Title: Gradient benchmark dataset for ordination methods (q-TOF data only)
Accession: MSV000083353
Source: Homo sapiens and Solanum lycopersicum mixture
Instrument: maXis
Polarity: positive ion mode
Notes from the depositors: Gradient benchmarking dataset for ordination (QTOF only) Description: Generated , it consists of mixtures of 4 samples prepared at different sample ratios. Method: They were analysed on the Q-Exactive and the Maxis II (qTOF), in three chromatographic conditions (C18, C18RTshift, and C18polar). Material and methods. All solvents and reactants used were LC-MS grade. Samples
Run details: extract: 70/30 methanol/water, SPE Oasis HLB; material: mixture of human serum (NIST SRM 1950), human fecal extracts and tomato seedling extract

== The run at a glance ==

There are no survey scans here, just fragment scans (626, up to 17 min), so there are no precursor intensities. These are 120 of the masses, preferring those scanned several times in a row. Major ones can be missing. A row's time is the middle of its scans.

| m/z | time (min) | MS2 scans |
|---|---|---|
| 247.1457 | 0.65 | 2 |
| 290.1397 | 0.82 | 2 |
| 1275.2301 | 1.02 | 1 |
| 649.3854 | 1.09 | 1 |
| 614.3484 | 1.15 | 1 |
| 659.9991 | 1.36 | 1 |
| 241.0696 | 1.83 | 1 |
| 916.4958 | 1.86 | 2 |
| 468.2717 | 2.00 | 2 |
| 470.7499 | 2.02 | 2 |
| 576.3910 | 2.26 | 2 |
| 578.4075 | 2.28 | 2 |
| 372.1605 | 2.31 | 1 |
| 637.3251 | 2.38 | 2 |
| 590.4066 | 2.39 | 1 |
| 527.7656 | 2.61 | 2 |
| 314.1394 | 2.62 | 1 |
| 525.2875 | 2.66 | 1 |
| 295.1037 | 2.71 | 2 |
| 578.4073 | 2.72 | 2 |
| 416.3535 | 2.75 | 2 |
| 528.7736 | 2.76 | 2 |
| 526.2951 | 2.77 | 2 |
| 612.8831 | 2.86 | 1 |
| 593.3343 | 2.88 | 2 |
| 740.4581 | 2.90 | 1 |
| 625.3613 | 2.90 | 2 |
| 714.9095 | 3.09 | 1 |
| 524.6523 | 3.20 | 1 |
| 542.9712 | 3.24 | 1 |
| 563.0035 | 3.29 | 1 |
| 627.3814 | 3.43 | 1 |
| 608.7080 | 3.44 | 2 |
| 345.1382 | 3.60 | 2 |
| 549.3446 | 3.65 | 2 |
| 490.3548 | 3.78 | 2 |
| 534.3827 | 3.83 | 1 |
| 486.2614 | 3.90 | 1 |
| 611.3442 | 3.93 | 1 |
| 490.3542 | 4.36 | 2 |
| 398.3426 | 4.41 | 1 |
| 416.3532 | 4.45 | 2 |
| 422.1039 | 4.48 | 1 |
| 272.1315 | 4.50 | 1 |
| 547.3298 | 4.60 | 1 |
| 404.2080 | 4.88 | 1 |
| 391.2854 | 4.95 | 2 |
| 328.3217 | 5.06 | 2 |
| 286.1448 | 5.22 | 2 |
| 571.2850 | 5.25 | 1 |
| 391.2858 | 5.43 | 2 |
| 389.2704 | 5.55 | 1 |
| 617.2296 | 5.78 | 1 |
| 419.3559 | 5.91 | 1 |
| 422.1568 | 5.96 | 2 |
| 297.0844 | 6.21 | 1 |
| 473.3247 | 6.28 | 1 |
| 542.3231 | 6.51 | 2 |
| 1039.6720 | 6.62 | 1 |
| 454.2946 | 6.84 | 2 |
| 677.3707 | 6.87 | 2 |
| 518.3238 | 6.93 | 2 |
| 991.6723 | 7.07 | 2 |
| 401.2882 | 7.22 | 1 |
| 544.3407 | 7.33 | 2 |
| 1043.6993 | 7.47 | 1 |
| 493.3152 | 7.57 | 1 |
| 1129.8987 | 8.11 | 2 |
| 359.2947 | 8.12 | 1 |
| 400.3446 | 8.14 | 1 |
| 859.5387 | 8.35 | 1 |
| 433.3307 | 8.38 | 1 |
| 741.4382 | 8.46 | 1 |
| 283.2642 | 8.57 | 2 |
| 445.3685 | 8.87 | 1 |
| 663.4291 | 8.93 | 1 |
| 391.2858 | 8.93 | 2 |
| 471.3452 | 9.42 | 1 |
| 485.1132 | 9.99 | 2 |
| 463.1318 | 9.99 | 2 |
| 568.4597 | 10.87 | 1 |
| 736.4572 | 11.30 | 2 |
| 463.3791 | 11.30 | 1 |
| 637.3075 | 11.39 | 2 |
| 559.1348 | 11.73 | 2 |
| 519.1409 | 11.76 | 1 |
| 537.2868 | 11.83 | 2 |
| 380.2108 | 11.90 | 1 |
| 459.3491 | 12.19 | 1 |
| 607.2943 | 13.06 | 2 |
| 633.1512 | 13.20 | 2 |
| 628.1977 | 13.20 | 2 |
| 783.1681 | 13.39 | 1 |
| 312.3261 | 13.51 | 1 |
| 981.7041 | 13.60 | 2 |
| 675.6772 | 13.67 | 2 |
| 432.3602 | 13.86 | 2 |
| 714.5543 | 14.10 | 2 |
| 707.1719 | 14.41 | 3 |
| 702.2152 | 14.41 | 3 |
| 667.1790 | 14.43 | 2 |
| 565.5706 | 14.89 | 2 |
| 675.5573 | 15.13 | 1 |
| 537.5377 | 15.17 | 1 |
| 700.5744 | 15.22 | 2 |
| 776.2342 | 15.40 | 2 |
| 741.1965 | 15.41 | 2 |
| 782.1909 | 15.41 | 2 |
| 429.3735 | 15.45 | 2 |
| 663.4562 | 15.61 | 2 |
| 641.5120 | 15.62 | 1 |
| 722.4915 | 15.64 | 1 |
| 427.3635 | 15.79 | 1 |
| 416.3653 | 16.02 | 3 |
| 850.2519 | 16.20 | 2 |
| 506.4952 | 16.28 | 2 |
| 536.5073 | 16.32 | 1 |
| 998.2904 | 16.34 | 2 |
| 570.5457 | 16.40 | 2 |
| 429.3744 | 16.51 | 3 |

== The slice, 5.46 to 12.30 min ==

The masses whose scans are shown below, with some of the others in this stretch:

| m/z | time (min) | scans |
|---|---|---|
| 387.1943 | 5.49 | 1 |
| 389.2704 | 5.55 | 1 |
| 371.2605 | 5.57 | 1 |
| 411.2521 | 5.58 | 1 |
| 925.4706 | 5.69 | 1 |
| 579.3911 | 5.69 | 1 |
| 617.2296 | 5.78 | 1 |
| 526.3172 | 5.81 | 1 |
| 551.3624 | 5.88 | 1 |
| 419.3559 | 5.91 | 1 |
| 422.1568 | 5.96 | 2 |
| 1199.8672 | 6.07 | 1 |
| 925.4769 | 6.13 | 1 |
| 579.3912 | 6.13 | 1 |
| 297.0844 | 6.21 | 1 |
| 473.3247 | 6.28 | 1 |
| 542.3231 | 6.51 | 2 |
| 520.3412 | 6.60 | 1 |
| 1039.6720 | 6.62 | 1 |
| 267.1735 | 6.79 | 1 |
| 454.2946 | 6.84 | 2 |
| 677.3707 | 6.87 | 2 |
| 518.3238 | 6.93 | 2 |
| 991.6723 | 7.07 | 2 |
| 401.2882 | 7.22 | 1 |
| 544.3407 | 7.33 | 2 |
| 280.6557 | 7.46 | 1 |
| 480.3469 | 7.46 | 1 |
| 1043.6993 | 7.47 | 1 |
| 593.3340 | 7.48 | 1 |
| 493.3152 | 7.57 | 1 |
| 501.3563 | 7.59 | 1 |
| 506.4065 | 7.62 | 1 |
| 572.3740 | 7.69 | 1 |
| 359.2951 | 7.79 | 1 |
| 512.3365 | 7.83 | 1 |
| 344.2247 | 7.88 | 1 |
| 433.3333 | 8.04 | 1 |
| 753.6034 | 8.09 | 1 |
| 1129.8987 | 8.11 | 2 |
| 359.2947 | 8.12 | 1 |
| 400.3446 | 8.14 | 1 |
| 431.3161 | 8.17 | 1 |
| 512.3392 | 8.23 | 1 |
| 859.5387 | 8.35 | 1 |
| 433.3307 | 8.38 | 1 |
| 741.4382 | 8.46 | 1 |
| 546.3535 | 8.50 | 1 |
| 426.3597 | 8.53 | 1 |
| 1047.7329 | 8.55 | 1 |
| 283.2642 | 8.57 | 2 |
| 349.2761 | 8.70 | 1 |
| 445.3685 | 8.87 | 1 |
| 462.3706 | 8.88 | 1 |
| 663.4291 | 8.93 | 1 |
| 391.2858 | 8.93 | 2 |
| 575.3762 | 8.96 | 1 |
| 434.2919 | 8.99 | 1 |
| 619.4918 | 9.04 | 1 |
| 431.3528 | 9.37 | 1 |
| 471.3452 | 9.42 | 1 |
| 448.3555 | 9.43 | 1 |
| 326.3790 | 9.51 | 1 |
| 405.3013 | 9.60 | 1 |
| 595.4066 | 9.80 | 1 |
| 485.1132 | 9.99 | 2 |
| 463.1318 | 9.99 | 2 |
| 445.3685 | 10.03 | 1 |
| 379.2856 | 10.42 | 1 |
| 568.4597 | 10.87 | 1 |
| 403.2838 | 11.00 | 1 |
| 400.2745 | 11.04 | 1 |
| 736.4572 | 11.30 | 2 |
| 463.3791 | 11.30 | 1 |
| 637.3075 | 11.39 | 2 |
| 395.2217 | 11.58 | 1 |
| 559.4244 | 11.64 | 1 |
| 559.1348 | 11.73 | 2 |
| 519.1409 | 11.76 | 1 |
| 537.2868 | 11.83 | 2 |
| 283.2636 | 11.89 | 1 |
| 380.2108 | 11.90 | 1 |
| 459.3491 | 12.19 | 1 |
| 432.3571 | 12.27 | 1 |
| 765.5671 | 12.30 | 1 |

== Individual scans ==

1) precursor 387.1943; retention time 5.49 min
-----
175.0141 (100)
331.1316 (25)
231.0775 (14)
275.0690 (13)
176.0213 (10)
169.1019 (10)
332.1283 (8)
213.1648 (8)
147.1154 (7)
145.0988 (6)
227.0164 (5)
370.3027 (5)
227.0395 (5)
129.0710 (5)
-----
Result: Ion formula probably C21H27N2O5+. This scan alone may not settle the call.
Annotated peaks: 129.0710 C10H9+; 169.1019 C13H13+; 213.1648 C16H21+ (C5H6N2O5 lost); 231.0775 C12H11N2O3+ (C9H16O2 lost); 331.1316 C17H19N2O5+ (C4H8 lost)

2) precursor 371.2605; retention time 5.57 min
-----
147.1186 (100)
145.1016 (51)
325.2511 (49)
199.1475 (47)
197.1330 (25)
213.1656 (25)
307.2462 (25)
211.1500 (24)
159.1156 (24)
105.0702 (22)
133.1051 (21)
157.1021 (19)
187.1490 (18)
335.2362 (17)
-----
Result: Ion formula C24H35O3+; adduct and structure open. Likely class: Steroids and steroid derivatives.
Annotated peaks: 105.0702 C8H9+; 145.1016 C11H13+; 157.1021 C12H13+; 187.1490 C14H19+ (C10H16O3 lost); 197.1330 C15H17+ (C9H18O3 lost); 199.1475 C15H19+ (C9H16O3 lost); 211.1500 C16H19+ (C8H16O3 lost); 213.1656 C16H21+ (C8H14O3 lost); 325.2511 C23H33O+ (CH2O2 lost); 335.2362 C24H31O+ (2 H2O lost)
Ranked candidates for C24H34O3 [M+H]+: CC(CCC(=O)O)C1CCC2C3C=CC4C=CCCC4(C)C3CC(=O)C12C (in silico) 0.10; 3-Oxo-5beta-chola-8(14),11-dien-24-oic Acid, CC(CCC(=O)O)C1CCC2=C3CCC4CC(=O)CCC4(C)C3C=CC21C 0.04; not listed 0.86

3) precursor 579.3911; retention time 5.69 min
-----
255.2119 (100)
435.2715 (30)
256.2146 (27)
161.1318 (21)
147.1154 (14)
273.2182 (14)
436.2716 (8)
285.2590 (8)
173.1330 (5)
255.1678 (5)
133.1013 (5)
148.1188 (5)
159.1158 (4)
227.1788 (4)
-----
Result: Ion formula probably C33H55O8+. The call may need more than this one scan.
Annotated peaks: 133.1013 C10H13+; 161.1318 C12H17+; 173.1330 C13H17+; 255.2119 C19H27+; 285.2590 C21H33+
Ranked candidates for C33H54O8 [M+H]+: Timosaponin a1, CC1CCC2(OC1)OC1CC3C4CCC5CC(OC6OC(CO)C(O)C(O)C6O)CCC5(C)C4CCC3(C)C1C2C 0.13; not listed 0.87

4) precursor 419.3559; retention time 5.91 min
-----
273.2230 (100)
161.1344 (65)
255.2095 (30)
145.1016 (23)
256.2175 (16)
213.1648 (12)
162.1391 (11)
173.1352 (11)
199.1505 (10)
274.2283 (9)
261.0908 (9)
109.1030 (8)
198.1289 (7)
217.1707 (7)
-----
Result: Low-mass fragments fit 145.1016 C11H13+.

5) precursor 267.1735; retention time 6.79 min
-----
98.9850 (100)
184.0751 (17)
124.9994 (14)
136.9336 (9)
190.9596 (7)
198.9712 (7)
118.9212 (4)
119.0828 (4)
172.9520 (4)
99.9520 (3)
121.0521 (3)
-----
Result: Ion C12H28O4P+, likely [M+H]+ of C12H27O4P; structure open. Likely class: Organic phosphoric acids and derivatives.
Annotated peaks: 98.9850 H4O4P+ (C12H24 lost); 124.9994 C2H6O4P+ (C10H22 lost)

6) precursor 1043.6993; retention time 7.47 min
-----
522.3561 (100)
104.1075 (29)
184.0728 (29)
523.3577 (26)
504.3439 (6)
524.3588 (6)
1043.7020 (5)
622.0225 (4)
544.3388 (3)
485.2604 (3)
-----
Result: Ion formula C52H105N2O14P2+; adduct and structure open. This scan alone may not settle the call. Some main peaks are unassigned, so the spectrum may be mixed.

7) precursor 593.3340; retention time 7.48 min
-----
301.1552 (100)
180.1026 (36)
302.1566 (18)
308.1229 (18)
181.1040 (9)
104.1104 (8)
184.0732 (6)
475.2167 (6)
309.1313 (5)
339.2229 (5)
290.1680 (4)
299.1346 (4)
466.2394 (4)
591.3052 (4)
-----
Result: Ion C33H45N4O6+, likely [M+H]+ of C33H44N4O6; structure open. Likely class: Tetrapyrroles and derivatives.
Annotated peaks: 180.1026 C10H14NO2+; 299.1346 C12H19N4O5+; 301.1552 C17H21N2O3+; 308.1229 C14H18N3O5+; 339.2229 C13H31N4O6+; 466.2394 C31H32NO3+

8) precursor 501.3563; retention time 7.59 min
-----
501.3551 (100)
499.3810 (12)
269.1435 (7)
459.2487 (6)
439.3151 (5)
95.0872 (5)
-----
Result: Ion formula C29H50NaO5+; adduct and structure open. This ion alone may not settle the call.

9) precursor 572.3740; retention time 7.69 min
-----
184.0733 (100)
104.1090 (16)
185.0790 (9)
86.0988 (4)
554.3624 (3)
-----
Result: Ion C30H55NO7P+, likely [M+H]+ of C30H54NO7P; structure open. This scan alone may not settle the call.
Annotated peaks: 184.0733 C5H15NO4P+

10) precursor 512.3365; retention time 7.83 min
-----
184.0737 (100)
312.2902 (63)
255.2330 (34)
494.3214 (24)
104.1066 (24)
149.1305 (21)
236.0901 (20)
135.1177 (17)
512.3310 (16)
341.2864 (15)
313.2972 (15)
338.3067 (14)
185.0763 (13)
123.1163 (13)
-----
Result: Ion formula probably C24H51NO8P+.
Annotated peaks: 104.1066 C5H14NO+; 123.1163 C9H15+; 135.1177 C10H15+; 184.0737 C5H15NO4P+; 255.2330 C16H31O2+; 312.2902 C19H38NO2+; 338.3067 C21H40NO2+

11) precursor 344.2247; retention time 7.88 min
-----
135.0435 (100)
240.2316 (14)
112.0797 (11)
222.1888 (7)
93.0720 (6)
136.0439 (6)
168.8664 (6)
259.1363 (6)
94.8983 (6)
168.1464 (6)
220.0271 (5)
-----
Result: Candidate ion formulas, none certain: C21H30NO3+ 0.25. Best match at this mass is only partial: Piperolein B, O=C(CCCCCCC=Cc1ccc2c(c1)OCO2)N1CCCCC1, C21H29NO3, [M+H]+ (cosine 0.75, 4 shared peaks).

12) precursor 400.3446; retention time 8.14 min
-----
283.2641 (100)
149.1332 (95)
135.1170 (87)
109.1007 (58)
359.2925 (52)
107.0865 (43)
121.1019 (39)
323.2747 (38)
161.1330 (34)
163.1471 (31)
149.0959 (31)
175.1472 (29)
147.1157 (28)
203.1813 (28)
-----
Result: Ion formula probably C23H46NO4+. This scan alone may not settle the call.
Annotated peaks: 107.0865 C8H11+; 109.1007 C8H13+; 121.1019 C9H13+; 135.1170 C10H15+; 149.0959 C10H13O+; 149.1332 C11H17+; 161.1330 C12H17+; 175.1472 C13H19+; 283.2641 C18H35O2+ (C5H11NO2 lost)

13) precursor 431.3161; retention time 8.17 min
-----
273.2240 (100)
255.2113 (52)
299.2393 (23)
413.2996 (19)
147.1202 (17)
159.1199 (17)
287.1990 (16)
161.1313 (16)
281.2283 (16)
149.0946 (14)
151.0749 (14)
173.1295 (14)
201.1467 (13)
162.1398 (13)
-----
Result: Ion formula C27H43O4+; adduct and structure open.

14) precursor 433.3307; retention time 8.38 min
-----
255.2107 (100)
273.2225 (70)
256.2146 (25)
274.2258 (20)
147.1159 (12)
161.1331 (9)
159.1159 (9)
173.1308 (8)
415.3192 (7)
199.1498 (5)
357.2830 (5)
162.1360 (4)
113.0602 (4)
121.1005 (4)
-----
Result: [M+H]+ of C27H44O4; a weak lead is Barbourgenin, CC1C2C(CC3C4CCC5CC(O)CCC5(C)C4CCC32C)OC12CCC(CO)CO2 or something close to it.
Annotated peaks: 161.1331 C12H17+; 199.1498 C15H19+; 255.2107 C19H27+ (C8H18O4 lost); 273.2225 C19H29O+ (C8H16O3 lost); 415.3192 C27H43O3+ (H2O lost)

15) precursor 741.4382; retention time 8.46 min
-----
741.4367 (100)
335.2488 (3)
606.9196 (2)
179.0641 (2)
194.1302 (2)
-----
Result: Ion formula probably C37H66NaO13+. This ion alone may not settle the call.

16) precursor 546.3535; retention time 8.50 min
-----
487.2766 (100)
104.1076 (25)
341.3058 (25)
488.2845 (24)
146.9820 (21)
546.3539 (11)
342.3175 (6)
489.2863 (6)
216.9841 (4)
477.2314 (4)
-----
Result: A weak lead: LPC 18:0, C26H54NO7P, [M+Na]+.

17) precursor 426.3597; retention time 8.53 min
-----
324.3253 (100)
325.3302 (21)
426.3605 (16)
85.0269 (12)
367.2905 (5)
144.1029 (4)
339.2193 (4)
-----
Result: Ion formula C25H48NO4+; adduct and structure open. This scan alone may not settle the call.
Annotated peaks: 324.3253 C21H42NO+ (C4H6O3 lost); 426.3605 C25H48NO4+ precursor

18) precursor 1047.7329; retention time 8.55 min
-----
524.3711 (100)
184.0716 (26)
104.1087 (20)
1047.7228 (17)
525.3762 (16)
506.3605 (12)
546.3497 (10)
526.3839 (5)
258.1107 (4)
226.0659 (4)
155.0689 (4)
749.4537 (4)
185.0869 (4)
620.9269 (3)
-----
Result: Comes out with scan 16, and the two masses fit one molecule, C26H54NO7P, as [M+Na]+ there and [2M+H]+ here. That would make the ion C52H109N2O14P2+.

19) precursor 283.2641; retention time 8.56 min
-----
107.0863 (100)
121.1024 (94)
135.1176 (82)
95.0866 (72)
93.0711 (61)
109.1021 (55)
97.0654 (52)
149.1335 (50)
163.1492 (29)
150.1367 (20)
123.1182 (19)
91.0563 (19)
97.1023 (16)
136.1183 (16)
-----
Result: Ion C18H35O2+, likely [M+H]+ of C18H34O2; structure open.
Annotated peaks: 93.0711 C7H9+; 95.0866 C7H11+ (C11H24O2 lost); 97.0654 C6H9O+ (C12H26O lost); 97.1023 C7H13+ (C11H22O2 lost); 107.0863 C8H11+; 109.1021 C8H13+ (C10H22O2 lost); 121.1024 C9H13+; 123.1182 C9H15+ (C9H20O2 lost); 135.1176 C10H15+; 149.1335 C11H17+

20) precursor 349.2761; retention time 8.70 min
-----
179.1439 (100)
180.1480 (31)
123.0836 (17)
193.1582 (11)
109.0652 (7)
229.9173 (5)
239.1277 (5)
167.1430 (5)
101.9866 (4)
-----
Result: [M+H]+ of C22H36O3; a weak lead is 12,15-Epoxy-13,14-dimethyleicosa-10,12,14-trienoic acid, CCCCCc1oc(C=CCCCCCCCCC(=O)O)c(C)c1C or something close to it.
Annotated peaks: 109.0652 C7H9O+; 167.1430 C11H19O+ (C11H18O2 lost); 179.1439 C12H19O+ (C10H18O2 lost); 193.1582 C13H21O+ (C9H16O2 lost)
Ranked candidates for C22H36O3 [M+H]+: 12,15-Epoxy-13,14-dimethyleicosa-10,12,14-trienoic acid, CCCCCc1oc(C=CCCCCCCCCC(=O)O)c(C)c1C 0.40; 10-(4-octylfuran-3-yl)dec-8-enoic acid, CCCCCCCCc1cocc1CC=CCCCCCCC(=O)O 0.04; not listed 0.56

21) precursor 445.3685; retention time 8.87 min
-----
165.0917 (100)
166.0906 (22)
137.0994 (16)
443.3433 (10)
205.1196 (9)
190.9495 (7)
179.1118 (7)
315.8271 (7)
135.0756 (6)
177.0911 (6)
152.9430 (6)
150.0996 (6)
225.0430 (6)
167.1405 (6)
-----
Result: Ion formula probably C29H49O3+. This ion alone may not settle the call.
Annotated peaks: 165.0917 C10H13O2+; 177.0911 C11H13O2+

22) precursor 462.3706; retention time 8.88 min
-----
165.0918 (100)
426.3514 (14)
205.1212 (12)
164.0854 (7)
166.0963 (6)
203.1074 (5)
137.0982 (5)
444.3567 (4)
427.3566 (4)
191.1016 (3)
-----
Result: Ion formula probably C29H49O4+. The selected precursor is its M+1 isotope peak.

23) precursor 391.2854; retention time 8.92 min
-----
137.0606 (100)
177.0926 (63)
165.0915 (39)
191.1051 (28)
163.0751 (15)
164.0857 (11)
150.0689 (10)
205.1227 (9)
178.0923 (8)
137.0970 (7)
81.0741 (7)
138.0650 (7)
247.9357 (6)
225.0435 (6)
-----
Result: Ion C24H39O4+, likely [M+H]+ of C24H38O4; structure open.
Annotated peaks: 137.0606 C8H9O2+; 137.0970 C9H13O+; 150.0689 C9H10O2+•; 163.0751 C10H11O2+; 165.0915 C10H13O2+; 177.0926 C11H13O2+; 205.1227 C13H17O2+ (C11H22O2 lost)
Ranked candidates for C24H38O4 [M+H]+: Cc1cc(O)cc2c1OC(C)(CCCC(C)CCCC(C)CCC(=O)O)CC2 (in silico) 0.10; not listed 0.90

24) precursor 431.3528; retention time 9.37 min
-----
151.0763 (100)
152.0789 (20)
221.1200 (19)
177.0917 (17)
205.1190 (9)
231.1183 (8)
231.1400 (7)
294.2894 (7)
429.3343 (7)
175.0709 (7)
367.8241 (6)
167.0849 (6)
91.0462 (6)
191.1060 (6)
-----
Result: Ion C28H47O3+, likely [M+H]+ of C28H46O3; structure open. Likely class: Prenol lipids.
Annotated peaks: 151.0763 C9H11O2+; 167.0849 C13H11+; 177.0917 C11H13O2+; 191.1060 C12H15O2+; 231.1400 C15H19O2+
Ranked candidates for C28H46O3 [M+H]+: Cc1c(O)cc2c(c1C)OC(C)(C(=O)CCC(C)CCCC(C)CCCC(C)C)CC2 (in silico) 0.08; Cc1c(O)cc2c(c1C)OC(C)(CCCC(C)CCCC(C)CCCC(C)C)CC2=O 0.04; not listed 0.88

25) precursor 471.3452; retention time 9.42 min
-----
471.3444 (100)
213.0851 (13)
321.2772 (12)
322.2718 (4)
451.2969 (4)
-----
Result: Ion formula probably C28H48NaO4+. This scan alone may not settle the call.

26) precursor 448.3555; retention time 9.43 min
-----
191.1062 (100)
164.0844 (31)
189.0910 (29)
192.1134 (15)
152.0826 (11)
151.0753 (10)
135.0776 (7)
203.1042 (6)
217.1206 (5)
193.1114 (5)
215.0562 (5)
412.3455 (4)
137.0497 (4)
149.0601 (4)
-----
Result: Candidate ion formulas, none certain: C26H46N3O3+ 0.48.

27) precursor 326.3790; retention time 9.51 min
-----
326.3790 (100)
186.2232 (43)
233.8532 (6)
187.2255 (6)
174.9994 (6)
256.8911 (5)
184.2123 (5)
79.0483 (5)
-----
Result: [M]+ of C22H48N; a weak lead is Didecyl-dimethylammonium, CCCCCCCCCC[N+](C)(C)CCCCCCCCCC or something close to it. Likely class: Organonitrogen compounds.
Annotated peaks: 186.2232 C12H28N+ (C10H20 lost); 326.3790 C22H48N+ precursor

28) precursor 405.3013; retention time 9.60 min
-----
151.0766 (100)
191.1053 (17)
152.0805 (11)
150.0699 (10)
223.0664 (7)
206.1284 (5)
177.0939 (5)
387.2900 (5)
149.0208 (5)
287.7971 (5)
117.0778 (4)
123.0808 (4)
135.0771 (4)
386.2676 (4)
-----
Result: Ion formula probably C25H41O4+. This ion alone may not settle the call.
Annotated peaks: 123.0808 C8H11O+; 151.0766 C9H11O2+; 387.2900 C25H39O3+ (H2O lost)

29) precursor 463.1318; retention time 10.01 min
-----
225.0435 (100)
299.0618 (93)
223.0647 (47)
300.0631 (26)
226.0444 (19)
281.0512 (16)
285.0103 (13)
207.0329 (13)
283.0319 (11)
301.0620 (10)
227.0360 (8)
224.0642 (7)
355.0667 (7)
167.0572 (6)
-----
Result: No confident match or formula.

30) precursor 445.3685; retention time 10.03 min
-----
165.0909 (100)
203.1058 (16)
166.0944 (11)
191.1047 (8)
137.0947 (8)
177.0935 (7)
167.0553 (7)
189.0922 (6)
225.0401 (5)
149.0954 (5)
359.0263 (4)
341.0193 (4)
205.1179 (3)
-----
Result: Ion C29H49O3+, likely [M+H]+ of C29H48O3; structure open. Likely class: Prenol lipids. This scan alone may not settle the call.
Annotated peaks: 149.0954 C10H13O+; 165.0909 C10H13O2+; 189.0922 C12H13O2+; 203.1058 C13H15O2+
Ranked candidates for C29H48O3 [M+H]+: Cc1c(C)c2c(c(C)c1O)CCC(C)(CCCC(C)CCCC(C)CCCC(C)C=O)O2 (in silico) 0.08; Cc1c(C)c2c(c(C)c1O)CCC(C)(CCCC(C)CCCC(C)CCCC1(C)CO1)O2 (in silico) 0.04; Cc1c(C)c2c(c(C)c1O)CC(=O)C(C)(CCCC(C)CCCC(C)CCCC(C)C)O2 0.03; not listed 0.85

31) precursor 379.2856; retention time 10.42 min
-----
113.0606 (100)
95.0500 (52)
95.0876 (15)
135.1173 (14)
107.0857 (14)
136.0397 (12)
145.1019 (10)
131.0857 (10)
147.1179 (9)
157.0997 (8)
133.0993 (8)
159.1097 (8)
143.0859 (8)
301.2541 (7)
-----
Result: Ion formula probably C23H39O4+.
Annotated peaks: 95.0500 C6H7O+; 107.0857 C8H11+; 113.0606 C6H9O2+; 131.0857 C10H11+; 135.1173 C10H15+; 143.0859 C11H11+; 145.1019 C11H13+; 147.1179 C11H15+; 301.2541 C21H33O+ (C2H6O3 lost)
Ranked candidates for C23H38O4 [M+H]+: Persenone A, CCCCCC=CCC=CCCCCCC=CC(=O)CC(O)COC(C)=O 0.49; not listed 0.51

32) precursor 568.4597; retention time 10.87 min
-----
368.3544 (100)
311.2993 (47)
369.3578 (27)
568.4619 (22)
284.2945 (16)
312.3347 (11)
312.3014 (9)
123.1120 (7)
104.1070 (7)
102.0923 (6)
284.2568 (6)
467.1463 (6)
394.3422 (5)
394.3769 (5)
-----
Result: Ion C33H62NO6+, likely [M+H]+ of C33H61NO6; structure open. This scan alone may not settle the call.
Annotated peaks: 102.0923 C5H12NO+; 104.1070 C5H14NO+; 284.2945 C18H38NO+; 368.3544 C23H46NO2+; 568.4619 C33H62NO6+ precursor
Ranked candidates for C33H61NO6 [M+H]+: CCCCCCCCCCCCCCCCCC(=O)OCCN1C(C)(C)CC(OC(=O)CCC(=O)O)CC1(C)C (in silico) 0.18; not listed 0.82

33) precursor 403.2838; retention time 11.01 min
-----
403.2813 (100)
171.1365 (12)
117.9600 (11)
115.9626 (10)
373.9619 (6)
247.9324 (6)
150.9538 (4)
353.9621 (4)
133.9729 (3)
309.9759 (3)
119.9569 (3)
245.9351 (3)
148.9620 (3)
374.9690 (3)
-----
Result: Ion formula probably C23H40NaO4+. This ion alone may not settle the call.

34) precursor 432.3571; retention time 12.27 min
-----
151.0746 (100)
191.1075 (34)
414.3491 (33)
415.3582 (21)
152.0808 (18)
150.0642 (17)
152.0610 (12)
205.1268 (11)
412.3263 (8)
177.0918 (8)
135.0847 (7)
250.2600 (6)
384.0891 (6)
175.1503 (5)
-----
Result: Ion formula probably C28H47O3+. The selected precursor is its M+1 isotope peak.

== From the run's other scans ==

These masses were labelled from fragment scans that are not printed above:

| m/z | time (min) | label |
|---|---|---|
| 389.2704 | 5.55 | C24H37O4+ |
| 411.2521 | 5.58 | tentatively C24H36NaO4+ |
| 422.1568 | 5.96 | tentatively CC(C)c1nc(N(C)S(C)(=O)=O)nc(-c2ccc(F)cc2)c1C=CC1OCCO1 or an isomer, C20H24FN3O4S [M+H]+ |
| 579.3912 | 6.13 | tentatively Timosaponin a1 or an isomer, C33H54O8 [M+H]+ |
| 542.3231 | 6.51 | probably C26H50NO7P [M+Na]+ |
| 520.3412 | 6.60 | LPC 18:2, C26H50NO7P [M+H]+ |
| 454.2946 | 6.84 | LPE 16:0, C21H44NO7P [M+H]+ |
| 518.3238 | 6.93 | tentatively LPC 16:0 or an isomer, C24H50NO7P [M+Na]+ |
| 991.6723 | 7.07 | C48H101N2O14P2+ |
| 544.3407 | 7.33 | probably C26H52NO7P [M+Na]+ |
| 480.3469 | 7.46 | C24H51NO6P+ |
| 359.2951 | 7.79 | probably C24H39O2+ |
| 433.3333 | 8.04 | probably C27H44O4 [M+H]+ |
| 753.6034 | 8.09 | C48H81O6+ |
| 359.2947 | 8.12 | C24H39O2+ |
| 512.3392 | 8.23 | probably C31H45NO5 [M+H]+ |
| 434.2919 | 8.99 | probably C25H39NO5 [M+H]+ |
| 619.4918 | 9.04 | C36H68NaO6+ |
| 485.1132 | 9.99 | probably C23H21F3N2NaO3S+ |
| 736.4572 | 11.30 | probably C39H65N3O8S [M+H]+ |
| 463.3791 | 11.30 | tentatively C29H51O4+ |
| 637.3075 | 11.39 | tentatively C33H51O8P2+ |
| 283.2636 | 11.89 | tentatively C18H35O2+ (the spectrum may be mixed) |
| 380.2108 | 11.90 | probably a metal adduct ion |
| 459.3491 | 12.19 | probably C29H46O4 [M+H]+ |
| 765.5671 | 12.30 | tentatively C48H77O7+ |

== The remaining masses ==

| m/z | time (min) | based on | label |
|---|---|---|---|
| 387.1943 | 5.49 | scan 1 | tentatively C21H27N2O5+ |
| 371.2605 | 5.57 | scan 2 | C24H35O3+ |
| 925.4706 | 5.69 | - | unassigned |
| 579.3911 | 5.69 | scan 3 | tentatively C33H55O8+ |
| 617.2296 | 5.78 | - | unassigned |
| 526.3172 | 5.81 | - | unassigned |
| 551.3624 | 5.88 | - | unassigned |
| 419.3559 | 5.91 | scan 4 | unassigned |
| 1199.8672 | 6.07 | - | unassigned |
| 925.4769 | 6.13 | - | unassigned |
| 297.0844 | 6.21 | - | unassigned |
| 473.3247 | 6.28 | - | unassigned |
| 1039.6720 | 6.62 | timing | probably [2M+H]+ of the molecule that gives 520.3412 (LPC 18:2) |
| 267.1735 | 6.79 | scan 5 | probably C12H27O4P [M+H]+ |
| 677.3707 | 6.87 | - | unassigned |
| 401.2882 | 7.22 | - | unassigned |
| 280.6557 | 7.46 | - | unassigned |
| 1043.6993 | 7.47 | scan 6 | probably C52H105N2O14P2+ (the spectrum may be mixed) |
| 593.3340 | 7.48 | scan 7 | probably C33H44N4O6 [M+H]+ |
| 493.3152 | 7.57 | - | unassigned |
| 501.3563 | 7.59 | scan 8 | probably C29H50NaO5+ |
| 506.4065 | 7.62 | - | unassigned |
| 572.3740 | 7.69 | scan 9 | probably C30H54NO7P [M+H]+ |
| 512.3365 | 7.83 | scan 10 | tentatively C24H51NO8P+ |
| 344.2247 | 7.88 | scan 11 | unassigned |
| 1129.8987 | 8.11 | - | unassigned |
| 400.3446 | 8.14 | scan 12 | tentatively C23H46NO4+ |
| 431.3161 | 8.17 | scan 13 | probably C27H43O4+ |
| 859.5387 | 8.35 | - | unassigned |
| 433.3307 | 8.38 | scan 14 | tentatively Barbourgenin or an isomer, C27H44O4 [M+H]+ |
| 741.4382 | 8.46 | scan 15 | tentatively C37H66NaO13+ |
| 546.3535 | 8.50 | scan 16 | tentatively LPC 18:0, C26H54NO7P [M+Na]+ |
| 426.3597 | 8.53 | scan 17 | probably C25H48NO4+ |
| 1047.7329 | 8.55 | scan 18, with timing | probably [2M+H]+ of the molecule that gives 546.3535 (tentatively LPC 18:0) |
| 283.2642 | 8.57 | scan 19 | probably C18H34O2 [M+H]+ |
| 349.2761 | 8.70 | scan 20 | tentatively 12,15-Epoxy-13,14-dimethyleicosa-10,12,14-trienoic acid or an isomer, C22H36O3 [M+H]+ |
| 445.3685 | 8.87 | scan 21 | tentatively C29H49O3+ |
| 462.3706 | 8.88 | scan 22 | perhaps an isotope peak of C29H49O4+ |
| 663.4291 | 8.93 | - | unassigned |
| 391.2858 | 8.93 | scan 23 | probably C24H38O4 [M+H]+ |
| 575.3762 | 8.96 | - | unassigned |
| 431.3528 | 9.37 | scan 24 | probably C28H46O3 [M+H]+ |
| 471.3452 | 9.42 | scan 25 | tentatively C28H48NaO4+ |
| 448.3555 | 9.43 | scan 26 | unassigned |
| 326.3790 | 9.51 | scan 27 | tentatively Didecyl-dimethylammonium or an isomer, C22H48N [M]+, usually a lab contaminant |
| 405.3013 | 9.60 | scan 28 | tentatively C25H41O4+ |
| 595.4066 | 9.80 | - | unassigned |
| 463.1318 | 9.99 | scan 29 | unassigned |
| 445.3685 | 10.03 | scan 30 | probably C29H48O3 [M+H]+ |
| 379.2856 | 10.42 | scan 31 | tentatively C23H39O4+ |
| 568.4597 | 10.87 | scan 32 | probably C33H61NO6 [M+H]+ |
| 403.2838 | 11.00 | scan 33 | tentatively C23H40NaO4+ |
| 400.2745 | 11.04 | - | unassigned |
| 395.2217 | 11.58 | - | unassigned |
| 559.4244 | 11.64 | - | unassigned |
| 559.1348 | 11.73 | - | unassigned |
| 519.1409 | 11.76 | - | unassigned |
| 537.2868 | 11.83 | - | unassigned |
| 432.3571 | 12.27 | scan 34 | perhaps an isotope peak of C28H47O3+ |

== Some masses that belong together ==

- At 6.60 min, 2 masses probably come from one molecule, LPC 18:2 (C26H50NO7P): 520.3412 [M+H]+ and 1039.6720 [2M+H]+.
- At 8.50 min, 2 masses probably come from one molecule, tentatively LPC 18:0 (C26H54NO7P): 546.3535 [M+Na]+ and 1047.7329 [2M+H]+.